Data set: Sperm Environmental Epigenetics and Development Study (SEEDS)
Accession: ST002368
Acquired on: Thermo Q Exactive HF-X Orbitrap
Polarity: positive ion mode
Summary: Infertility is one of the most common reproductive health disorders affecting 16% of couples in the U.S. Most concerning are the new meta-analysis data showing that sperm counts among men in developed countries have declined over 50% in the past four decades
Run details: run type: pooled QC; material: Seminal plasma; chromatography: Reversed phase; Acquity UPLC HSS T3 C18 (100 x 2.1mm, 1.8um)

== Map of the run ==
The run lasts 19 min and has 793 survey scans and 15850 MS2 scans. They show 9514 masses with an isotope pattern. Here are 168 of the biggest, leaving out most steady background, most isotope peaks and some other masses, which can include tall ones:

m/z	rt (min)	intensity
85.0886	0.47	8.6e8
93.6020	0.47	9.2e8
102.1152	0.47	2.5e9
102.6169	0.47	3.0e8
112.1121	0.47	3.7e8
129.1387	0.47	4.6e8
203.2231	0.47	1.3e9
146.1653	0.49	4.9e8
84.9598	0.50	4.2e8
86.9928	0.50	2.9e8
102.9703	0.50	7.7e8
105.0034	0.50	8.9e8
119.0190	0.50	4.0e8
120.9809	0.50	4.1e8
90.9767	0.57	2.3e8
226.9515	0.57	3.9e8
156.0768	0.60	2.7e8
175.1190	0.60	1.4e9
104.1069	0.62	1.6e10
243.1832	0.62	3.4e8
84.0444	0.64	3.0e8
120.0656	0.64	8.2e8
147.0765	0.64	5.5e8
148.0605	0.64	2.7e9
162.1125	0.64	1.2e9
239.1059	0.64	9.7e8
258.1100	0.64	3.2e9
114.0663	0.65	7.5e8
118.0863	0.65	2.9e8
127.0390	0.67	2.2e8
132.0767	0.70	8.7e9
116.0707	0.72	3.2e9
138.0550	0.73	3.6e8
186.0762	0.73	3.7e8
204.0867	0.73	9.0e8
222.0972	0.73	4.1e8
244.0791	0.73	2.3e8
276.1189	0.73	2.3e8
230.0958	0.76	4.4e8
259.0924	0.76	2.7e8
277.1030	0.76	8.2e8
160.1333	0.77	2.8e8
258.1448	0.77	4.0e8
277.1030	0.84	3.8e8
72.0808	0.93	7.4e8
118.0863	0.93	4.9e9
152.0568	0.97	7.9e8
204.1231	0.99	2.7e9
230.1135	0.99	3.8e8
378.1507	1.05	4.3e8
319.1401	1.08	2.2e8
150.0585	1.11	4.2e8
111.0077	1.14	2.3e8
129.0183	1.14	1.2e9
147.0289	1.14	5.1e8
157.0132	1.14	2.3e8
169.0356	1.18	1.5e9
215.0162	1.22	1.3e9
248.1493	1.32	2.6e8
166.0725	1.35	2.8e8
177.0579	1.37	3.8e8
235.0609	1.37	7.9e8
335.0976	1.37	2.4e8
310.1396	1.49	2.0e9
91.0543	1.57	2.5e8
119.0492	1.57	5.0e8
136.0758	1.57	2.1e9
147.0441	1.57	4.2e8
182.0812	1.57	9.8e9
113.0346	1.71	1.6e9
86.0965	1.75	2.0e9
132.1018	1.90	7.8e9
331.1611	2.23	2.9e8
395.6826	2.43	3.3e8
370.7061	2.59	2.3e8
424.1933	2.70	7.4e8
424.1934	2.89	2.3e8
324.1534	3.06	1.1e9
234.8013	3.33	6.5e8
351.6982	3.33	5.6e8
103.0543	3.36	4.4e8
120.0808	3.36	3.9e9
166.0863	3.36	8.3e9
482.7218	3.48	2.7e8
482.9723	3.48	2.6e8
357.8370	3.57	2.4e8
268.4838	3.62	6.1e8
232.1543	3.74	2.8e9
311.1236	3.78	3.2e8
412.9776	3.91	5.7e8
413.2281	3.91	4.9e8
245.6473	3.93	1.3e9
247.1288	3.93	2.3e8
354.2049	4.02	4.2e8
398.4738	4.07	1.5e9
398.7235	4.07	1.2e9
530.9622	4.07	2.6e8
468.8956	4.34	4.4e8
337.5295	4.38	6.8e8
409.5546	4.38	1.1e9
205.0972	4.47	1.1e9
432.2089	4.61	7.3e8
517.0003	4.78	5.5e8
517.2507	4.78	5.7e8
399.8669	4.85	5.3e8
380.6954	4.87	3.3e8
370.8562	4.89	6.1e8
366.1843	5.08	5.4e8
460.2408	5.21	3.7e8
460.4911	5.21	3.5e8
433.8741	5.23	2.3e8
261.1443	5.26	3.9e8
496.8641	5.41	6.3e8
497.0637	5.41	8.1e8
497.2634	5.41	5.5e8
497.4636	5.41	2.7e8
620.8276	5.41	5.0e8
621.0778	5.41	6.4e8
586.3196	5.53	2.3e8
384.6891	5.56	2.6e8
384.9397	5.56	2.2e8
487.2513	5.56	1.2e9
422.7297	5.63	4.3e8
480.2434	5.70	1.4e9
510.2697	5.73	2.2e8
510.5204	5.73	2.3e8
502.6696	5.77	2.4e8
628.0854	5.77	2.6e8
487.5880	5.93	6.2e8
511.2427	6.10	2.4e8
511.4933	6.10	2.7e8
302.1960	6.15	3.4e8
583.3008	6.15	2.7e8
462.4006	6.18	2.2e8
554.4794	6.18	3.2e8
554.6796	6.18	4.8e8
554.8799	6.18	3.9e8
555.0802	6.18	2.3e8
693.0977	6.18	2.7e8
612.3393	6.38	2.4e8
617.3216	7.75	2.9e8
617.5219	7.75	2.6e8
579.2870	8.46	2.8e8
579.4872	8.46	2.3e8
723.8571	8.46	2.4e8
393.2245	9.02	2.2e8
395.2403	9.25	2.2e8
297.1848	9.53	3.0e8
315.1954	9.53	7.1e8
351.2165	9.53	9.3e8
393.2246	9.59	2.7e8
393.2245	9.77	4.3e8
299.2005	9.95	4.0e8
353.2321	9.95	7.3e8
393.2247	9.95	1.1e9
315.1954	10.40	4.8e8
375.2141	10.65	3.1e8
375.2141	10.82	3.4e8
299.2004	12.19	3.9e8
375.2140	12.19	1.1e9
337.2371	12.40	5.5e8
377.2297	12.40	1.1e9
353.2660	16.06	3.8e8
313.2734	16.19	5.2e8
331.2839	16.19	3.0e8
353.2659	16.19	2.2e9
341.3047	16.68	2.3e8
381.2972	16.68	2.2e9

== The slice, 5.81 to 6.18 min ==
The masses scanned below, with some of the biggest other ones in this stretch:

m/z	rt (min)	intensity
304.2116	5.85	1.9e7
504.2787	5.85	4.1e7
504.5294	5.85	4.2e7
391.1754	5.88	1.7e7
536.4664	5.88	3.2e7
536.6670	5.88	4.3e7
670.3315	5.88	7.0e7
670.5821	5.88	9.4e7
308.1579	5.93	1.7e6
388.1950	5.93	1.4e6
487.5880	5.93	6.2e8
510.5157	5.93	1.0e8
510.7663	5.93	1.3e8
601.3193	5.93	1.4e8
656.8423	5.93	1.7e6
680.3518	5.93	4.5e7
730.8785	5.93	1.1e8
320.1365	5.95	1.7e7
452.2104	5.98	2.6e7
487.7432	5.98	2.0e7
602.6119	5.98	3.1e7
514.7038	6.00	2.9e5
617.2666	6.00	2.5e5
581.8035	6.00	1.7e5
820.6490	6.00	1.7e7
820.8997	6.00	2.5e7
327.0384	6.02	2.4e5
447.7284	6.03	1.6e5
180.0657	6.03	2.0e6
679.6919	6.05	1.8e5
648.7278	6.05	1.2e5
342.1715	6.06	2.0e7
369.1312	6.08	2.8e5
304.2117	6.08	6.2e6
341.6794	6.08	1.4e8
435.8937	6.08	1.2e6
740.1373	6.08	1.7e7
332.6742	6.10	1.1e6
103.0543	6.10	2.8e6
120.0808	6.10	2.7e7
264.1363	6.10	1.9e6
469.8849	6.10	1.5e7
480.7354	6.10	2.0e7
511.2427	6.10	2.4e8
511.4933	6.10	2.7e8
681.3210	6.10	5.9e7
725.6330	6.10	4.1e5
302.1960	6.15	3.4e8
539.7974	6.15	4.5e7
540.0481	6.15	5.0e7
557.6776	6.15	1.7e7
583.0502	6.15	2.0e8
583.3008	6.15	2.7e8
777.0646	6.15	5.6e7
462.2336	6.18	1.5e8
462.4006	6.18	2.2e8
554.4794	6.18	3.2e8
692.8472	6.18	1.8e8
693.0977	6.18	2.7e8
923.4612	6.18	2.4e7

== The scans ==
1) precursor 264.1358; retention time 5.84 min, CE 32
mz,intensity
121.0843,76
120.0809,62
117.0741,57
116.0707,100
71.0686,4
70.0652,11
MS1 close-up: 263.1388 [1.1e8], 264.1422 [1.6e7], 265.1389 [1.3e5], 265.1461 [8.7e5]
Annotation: Fragments with one fitting formula: 120.0809 C8H10N+, 116.0707 C5H10NO2+, 70.0652 C4H8N+. Possible markers: 120.0809 (phenylalanine immonium). The spectrum may be mixed.

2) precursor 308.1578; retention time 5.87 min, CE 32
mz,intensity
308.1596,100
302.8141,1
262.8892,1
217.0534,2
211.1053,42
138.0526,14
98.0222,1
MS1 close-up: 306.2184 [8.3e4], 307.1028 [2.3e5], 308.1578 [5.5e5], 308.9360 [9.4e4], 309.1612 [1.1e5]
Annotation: Likely formula C13H23N3O4 ([M+Na]+, ion C13H23N3NaO4+).
Possible structures for C13H23N3O4 [M+Na]+ (probability): Gly-Leu-Pro, CC(C)CC(NC(=O)CN)C(=O)N1CCCC1C(=O)O: 5% | Gly-Ile-Pro, CCC(C)C(NC(=O)CN)C(=O)N1CCCC1C(=O)O: 5% | other: 90%
Peak assignments: 138.0526 C5H9NNaO2+ | 211.1053 C8H16N2NaO3+ | 308.1596 C13H23N3NaO4+ precursor

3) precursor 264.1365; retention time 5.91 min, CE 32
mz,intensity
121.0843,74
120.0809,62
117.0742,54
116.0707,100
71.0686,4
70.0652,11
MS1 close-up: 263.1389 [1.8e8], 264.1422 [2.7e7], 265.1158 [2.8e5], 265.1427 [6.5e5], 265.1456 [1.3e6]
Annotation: Fragments with one fitting formula: 120.0809 C8H10N+, 116.0707 C5H10NO2+, 70.0652 C4H8N+. Possible markers: 120.0809 (phenylalanine immonium). The spectrum may be mixed.

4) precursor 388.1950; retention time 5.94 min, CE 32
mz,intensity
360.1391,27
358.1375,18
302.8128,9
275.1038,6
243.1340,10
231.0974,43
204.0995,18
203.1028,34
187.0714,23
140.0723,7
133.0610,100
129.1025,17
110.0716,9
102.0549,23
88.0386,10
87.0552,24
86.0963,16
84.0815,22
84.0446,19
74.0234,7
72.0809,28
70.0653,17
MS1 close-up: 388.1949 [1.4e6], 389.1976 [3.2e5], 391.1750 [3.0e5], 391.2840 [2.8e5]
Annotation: Fragments with one fitting formula: 129.1025 C6H13N2O+, 110.0716 C5H8N3+, 102.0549 C4H8NO2+, 87.0552 C3H7N2O+, 86.0963 C5H12N+, 84.0446 C4H6NO+, 74.0234 C2H4NO2+, 72.0809 C4H10N+, 70.0653 C4H8N+. Possible markers: 86.0963 (leucine or isoleucine immonium), 84.0446 (glutamate or glutamine fragment), 70.0653 (proline immonium).

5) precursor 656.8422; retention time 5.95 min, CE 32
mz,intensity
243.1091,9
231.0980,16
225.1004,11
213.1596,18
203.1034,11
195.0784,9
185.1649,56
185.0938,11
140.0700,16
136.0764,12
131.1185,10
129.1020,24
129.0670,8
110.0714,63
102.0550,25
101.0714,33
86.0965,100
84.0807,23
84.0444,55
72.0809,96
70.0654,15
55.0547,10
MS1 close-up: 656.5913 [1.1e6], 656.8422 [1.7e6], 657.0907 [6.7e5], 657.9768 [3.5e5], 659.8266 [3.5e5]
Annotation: Fragments with one fitting formula: 136.0764 C8H10NO+, 131.1185 C6H15N2O+, 129.1020 C6H13N2O+, 110.0714 C5H8N3+, 102.0550 C4H8NO2+, 101.0714 C4H9N2O+, 86.0965 C5H12N+, 84.0807 C5H10N+, 84.0444 C4H6NO+, 72.0809 C4H10N+, 70.0654 C4H8N+, 55.0547 C4H7+. Possible markers: 110.0714 (histidine immonium), 86.0965 (leucine or isoleucine immonium), 84.0807 (lysine or pipecolate immonium). The spectrum may be mixed.

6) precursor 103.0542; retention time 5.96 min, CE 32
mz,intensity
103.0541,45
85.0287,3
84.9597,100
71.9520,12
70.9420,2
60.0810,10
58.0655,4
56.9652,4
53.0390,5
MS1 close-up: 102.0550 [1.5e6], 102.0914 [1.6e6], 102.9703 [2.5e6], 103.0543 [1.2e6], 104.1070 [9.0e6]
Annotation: Ion formula C8H7+; adduct and structure open. Another ion of the same compound would help confirm this. Much of the strong signal is not assigned to this ion. The spectrum may be mixed.

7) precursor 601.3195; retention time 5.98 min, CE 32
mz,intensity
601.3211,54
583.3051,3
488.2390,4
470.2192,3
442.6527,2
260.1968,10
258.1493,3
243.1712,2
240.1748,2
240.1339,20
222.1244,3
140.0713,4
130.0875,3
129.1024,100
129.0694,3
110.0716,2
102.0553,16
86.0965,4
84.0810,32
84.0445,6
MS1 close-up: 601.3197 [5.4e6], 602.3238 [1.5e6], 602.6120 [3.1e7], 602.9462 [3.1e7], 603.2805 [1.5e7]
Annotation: Likely formula C26H44N6O10 ([M+H]+, ion C26H45N6O10+). Class: Polypeptides.
Peak assignments: 84.0445 C4H6NO+ | 84.0810 C5H10N+ | 86.0965 C5H12N+ | 102.0553 C4H8NO2+ | 129.1024 C6H13N2O+ | 140.0713 C7H10NO2+ | 240.1339 C11H18N3O3+ | 260.1968 C12H26N3O3+ | 601.3211 C26H45N6O10+ precursor

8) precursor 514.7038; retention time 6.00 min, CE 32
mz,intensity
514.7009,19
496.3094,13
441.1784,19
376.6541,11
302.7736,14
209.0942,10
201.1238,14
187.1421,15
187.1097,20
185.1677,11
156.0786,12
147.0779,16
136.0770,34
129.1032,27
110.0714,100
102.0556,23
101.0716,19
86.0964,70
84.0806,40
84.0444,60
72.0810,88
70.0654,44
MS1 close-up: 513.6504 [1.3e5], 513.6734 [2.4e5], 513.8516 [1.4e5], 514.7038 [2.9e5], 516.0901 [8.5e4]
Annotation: Fragments with one fitting formula: 110.0714 C5H8N3+, 102.0556 C4H8NO2+, 101.0716 C4H9N2O+, 86.0964 C5H12N+, 84.0806 C5H10N+, 84.0444 C4H6NO+, 72.0810 C4H10N+, 70.0654 C4H8N+. Possible markers: 110.0714 (histidine immonium), 86.0964 (leucine or isoleucine immonium), 84.0806 (lysine or pipecolate immonium).

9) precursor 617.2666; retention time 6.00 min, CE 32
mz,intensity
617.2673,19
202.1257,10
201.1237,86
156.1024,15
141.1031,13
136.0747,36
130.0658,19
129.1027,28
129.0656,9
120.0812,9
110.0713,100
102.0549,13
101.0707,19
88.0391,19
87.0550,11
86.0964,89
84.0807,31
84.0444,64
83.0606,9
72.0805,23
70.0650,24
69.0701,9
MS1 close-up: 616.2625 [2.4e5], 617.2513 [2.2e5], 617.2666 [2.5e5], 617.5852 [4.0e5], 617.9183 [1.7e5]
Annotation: Candidate ion formulas, none certain: C26H41N4O13+ 0.30. Fragments with one fitting formula: 156.1024 C8H14NO2+, 129.1027 C6H13N2O+, 129.0656 C5H9N2O2+, 120.0812 C8H10N+, 110.0713 C5H8N3+, 102.0549 C4H8NO2+, 101.0707 C4H9N2O+, 88.0391 C3H6NO2+, 87.0550 C3H7N2O+, 86.0964 C5H12N+, 84.0807 C5H10N+, 84.0444 C4H6NO+, 83.0606 C4H7N2+, 72.0805 C4H10N+, 70.0650 C4H8N+, 69.0701 C5H9+. Possible markers: 110.0713 (histidine immonium), 86.0964 (leucine or isoleucine immonium), 84.0807 (lysine or pipecolate immonium). The spectrum may be mixed.

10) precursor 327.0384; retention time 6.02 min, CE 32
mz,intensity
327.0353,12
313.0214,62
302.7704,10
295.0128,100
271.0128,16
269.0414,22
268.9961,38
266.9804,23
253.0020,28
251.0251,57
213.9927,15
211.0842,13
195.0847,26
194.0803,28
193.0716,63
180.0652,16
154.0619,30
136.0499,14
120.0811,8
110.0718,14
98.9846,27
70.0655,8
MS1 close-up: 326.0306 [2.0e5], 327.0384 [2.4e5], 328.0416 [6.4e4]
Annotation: Neutral losses: CH4O to 295.0128. Fragments with one fitting formula: 120.0811 C8H10N+, 110.0718 C5H8N3+, 70.0655 C4H8N+.

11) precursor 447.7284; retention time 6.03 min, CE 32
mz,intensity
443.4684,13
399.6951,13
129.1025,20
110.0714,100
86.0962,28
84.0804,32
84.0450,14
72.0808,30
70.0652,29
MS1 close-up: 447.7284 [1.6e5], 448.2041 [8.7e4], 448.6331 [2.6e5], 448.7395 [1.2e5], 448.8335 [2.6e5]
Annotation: Fragments with one fitting formula: 129.1025 C6H13N2O+, 110.0714 C5H8N3+, 86.0962 C5H12N+, 84.0804 C5H10N+, 84.0450 C4H6NO+, 72.0808 C4H10N+, 70.0652 C4H8N+. Possible markers: 110.0714 (histidine immonium), 86.0962 (leucine or isoleucine immonium), 84.0804 (lysine or pipecolate immonium). The spectrum may be mixed.

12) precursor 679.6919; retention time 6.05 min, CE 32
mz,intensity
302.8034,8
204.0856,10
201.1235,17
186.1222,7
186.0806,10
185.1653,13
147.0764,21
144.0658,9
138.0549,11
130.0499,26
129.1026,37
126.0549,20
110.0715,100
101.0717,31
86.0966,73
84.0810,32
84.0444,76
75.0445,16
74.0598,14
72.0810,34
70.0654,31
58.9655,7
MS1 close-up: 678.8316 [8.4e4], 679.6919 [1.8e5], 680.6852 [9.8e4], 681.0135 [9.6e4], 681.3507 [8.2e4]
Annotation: Fragments with one fitting formula: 147.0764 C5H11N2O3+, 144.0658 C6H10NO3+, 138.0549 C7H8NO2+, 130.0499 C5H8NO3+, 129.1026 C6H13N2O+, 126.0549 C6H8NO2+, 110.0715 C5H8N3+, 86.0966 C5H12N+, 84.0810 C5H10N+, 84.0444 C4H6NO+, 75.0445 C3H7O2+, 74.0598 C3H8NO+, 72.0810 C4H10N+, 70.0654 C4H8N+. Possible markers: 110.0715 (histidine immonium), 86.0966 (leucine or isoleucine immonium), 84.0810 (lysine or pipecolate immonium).

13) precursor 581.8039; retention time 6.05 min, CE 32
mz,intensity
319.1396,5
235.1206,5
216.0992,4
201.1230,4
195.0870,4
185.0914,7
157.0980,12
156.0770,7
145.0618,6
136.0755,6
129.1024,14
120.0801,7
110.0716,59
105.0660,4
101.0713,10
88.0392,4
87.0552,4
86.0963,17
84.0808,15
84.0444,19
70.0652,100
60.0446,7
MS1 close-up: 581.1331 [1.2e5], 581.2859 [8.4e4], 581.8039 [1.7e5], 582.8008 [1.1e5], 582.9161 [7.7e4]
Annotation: Fragments with one fitting formula: 156.0770 C6H10N3O2+, 136.0755 C8H10NO+, 129.1024 C6H13N2O+, 110.0716 C5H8N3+, 101.0713 C4H9N2O+, 86.0963 C5H12N+, 84.0808 C5H10N+, 84.0444 C4H6NO+, 70.0652 C4H8N+, 60.0446 C2H6NO+. Possible markers: 110.0716 (histidine immonium), 86.0963 (leucine or isoleucine immonium), 84.0808 (lysine or pipecolate immonium). The spectrum may be mixed.

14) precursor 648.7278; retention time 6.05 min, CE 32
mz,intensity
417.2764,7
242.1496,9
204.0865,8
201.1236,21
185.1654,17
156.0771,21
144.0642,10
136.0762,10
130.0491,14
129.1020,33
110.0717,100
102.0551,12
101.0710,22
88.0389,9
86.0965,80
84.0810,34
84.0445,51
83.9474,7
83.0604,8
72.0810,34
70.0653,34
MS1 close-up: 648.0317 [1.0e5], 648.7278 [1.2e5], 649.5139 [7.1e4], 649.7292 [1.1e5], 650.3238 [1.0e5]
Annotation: Fragments with one fitting formula: 156.0771 C6H10N3O2+, 136.0762 C8H10NO+, 129.1020 C6H13N2O+, 110.0717 C5H8N3+, 102.0551 C4H8NO2+, 101.0710 C4H9N2O+, 88.0389 C3H6NO2+, 86.0965 C5H12N+, 84.0810 C5H10N+, 84.0445 C4H6NO+, 83.0604 C4H7N2+, 72.0810 C4H10N+, 70.0653 C4H8N+. Possible markers: 110.0717 (histidine immonium), 86.0965 (leucine or isoleucine immonium), 84.0810 (lysine or pipecolate immonium).

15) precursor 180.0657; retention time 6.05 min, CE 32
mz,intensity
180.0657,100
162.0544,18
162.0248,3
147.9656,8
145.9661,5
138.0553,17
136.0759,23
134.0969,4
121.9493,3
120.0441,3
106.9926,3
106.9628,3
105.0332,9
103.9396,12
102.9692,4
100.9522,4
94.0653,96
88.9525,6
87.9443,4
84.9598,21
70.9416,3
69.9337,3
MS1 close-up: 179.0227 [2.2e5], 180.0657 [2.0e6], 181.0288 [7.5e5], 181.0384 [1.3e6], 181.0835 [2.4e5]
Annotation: [M+H]+ of C9H9NO3; best candidate, uncertain: 4-Acetamidobenzoic acid, CC(=O)Nc1ccc(C(=O)O)cc1. Class: Benzene and substituted derivatives.
Possible structures for C9H9NO3 [M+H]+ (probability): 4-Acetamidobenzoic acid, CC(=O)Nc1ccc(C(=O)O)cc1: 58% | 3-acetamidobenzoic acid, CC(=O)Nc1cccc(C(=O)O)c1: 4% | (4-acetylphenyl)carbamic acid, CC(=O)c1ccc(NC(=O)O)cc1: 3% | other: 35%
Peak assignments: 94.0653 C6H8N+ | 105.0332 C7H5O+ | 136.0759 C8H10NO+ | 138.0553 C7H8NO2+ | 162.0544 C9H8NO2+ | 180.0657 C9H10NO3+ precursor

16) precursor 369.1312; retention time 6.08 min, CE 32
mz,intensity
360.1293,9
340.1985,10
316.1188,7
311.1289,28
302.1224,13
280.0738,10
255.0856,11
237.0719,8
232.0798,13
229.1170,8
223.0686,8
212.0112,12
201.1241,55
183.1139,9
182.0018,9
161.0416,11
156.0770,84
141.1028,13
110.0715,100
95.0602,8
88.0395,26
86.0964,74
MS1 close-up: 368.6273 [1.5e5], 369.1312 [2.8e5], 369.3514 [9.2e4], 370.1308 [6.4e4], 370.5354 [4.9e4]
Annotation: Fragments with one fitting formula: 156.0770 C6H10N3O2+, 141.1028 C7H13N2O+, 110.0715 C5H8N3+, 95.0602 C5H7N2+, 88.0395 C3H6NO2+, 86.0964 C5H12N+. Possible markers: 110.0715 (histidine immonium), 86.0964 (leucine or isoleucine immonium).

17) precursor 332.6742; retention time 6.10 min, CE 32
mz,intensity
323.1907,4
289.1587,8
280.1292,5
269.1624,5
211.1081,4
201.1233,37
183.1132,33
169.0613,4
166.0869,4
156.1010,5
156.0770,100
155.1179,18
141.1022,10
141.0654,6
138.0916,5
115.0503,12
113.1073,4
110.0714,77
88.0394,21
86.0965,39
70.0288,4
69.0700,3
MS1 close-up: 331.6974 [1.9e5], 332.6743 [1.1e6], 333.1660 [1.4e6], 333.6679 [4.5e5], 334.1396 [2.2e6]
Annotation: Fragments with one fitting formula: 115.0503 C4H7N2O2+, 110.0714 C5H8N3+, 88.0394 C3H6NO2+, 86.0965 C5H12N+. Possible markers: 110.0714 (histidine immonium), 86.0965 (leucine or isoleucine immonium). The spectrum may be mixed.

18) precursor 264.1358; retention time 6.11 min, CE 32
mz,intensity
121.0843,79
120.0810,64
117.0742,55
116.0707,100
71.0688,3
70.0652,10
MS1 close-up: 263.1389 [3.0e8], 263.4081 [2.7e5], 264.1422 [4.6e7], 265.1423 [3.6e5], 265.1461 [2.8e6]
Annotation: Fragments with one fitting formula: 120.0810 C8H10N+, 116.0707 C5H10NO2+, 70.0652 C4H8N+. Possible markers: 120.0810 (phenylalanine immonium). The spectrum may be mixed.

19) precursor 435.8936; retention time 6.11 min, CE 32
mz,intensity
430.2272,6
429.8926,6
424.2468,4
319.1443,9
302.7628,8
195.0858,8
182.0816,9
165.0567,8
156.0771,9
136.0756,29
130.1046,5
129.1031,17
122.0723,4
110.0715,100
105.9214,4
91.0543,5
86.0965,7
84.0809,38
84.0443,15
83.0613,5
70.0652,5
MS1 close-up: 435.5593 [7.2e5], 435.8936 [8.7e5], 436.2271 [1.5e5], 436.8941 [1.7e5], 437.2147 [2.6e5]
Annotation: Fragments with one fitting formula: 156.0771 C6H10N3O2+, 136.0756 C8H10NO+, 110.0715 C5H8N3+, 86.0965 C5H12N+, 84.0809 C5H10N+, 84.0443 C4H6NO+, 70.0652 C4H8N+. Possible markers: 136.0756 (tyrosine immonium), 110.0715 (histidine immonium), 84.0809 (lysine or pipecolate immonium). The spectrum may be mixed.

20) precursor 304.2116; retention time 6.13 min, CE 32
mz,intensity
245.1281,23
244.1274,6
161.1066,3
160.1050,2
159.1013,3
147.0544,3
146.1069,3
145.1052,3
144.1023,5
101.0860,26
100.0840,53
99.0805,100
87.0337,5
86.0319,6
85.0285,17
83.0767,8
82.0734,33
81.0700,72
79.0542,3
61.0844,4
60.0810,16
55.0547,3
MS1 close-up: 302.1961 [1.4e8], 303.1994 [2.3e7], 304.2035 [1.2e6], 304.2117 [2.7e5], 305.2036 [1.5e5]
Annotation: Fragments with one fitting formula: 99.0805 C6H11O+, 85.0285 C4H5O2+, 81.0700 C6H9+, 60.0810 C3H10N+. Possible markers: 85.0285 (the acylcarnitine marker). The spectrum may be mixed.

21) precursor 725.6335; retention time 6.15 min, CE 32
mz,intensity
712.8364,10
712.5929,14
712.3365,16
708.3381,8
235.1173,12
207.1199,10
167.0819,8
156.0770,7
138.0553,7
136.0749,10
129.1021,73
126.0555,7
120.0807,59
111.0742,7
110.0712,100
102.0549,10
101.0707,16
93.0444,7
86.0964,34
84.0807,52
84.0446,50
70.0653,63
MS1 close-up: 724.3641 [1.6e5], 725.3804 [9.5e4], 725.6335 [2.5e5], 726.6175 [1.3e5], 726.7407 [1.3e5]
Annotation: Fragments with one fitting formula: 167.0819 C8H11N2O2+, 156.0770 C6H10N3O2+, 138.0553 C7H8NO2+, 129.1021 C6H13N2O+, 126.0555 C6H8NO2+, 120.0807 C8H10N+, 110.0712 C5H8N3+, 102.0549 C4H8NO2+, 101.0707 C4H9N2O+, 93.0444 C5H5N2+, 86.0964 C5H12N+, 84.0807 C5H10N+, 84.0446 C4H6NO+, 70.0653 C4H8N+. Possible markers: 120.0807 (phenylalanine immonium), 110.0712 (histidine immonium), 86.0964 (leucine or isoleucine immonium).

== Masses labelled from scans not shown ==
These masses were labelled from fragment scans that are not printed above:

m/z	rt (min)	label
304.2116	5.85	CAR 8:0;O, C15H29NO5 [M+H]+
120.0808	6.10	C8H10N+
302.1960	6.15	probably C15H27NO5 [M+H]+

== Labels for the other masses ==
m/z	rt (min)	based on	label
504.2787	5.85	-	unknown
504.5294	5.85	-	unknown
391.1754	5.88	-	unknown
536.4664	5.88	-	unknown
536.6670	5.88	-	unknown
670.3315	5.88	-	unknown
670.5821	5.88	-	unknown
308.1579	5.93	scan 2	probably C13H23N3O4 [M+Na]+
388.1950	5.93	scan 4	unknown
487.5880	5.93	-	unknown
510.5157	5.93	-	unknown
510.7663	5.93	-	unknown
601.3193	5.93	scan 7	probably C26H44N6O10 [M+H]+
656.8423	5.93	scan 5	unknown
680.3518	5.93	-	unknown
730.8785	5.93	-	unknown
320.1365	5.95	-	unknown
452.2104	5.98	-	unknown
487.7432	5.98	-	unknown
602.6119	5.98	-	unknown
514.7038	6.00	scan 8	unknown
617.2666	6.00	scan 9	unknown
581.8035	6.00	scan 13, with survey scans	probably an isotope peak of 581.4673
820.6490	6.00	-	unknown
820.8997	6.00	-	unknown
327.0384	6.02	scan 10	unknown
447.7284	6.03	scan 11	unknown
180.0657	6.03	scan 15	tentatively 4-Acetamidobenzoic acid, C9H9NO3 [M+H]+
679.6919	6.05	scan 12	unknown
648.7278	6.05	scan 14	unknown
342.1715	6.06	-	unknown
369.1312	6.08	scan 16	unknown
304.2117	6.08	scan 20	unknown
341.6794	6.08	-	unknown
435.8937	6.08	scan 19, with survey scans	probably an isotope peak of 435.5593
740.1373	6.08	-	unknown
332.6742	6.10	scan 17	unknown
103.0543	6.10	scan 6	probably C8H7+ (the spectrum may be mixed)
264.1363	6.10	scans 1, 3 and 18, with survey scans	probably an isotope peak of 263.1389
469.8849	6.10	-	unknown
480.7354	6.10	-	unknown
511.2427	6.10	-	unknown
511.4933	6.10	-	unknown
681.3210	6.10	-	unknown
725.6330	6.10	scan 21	unknown
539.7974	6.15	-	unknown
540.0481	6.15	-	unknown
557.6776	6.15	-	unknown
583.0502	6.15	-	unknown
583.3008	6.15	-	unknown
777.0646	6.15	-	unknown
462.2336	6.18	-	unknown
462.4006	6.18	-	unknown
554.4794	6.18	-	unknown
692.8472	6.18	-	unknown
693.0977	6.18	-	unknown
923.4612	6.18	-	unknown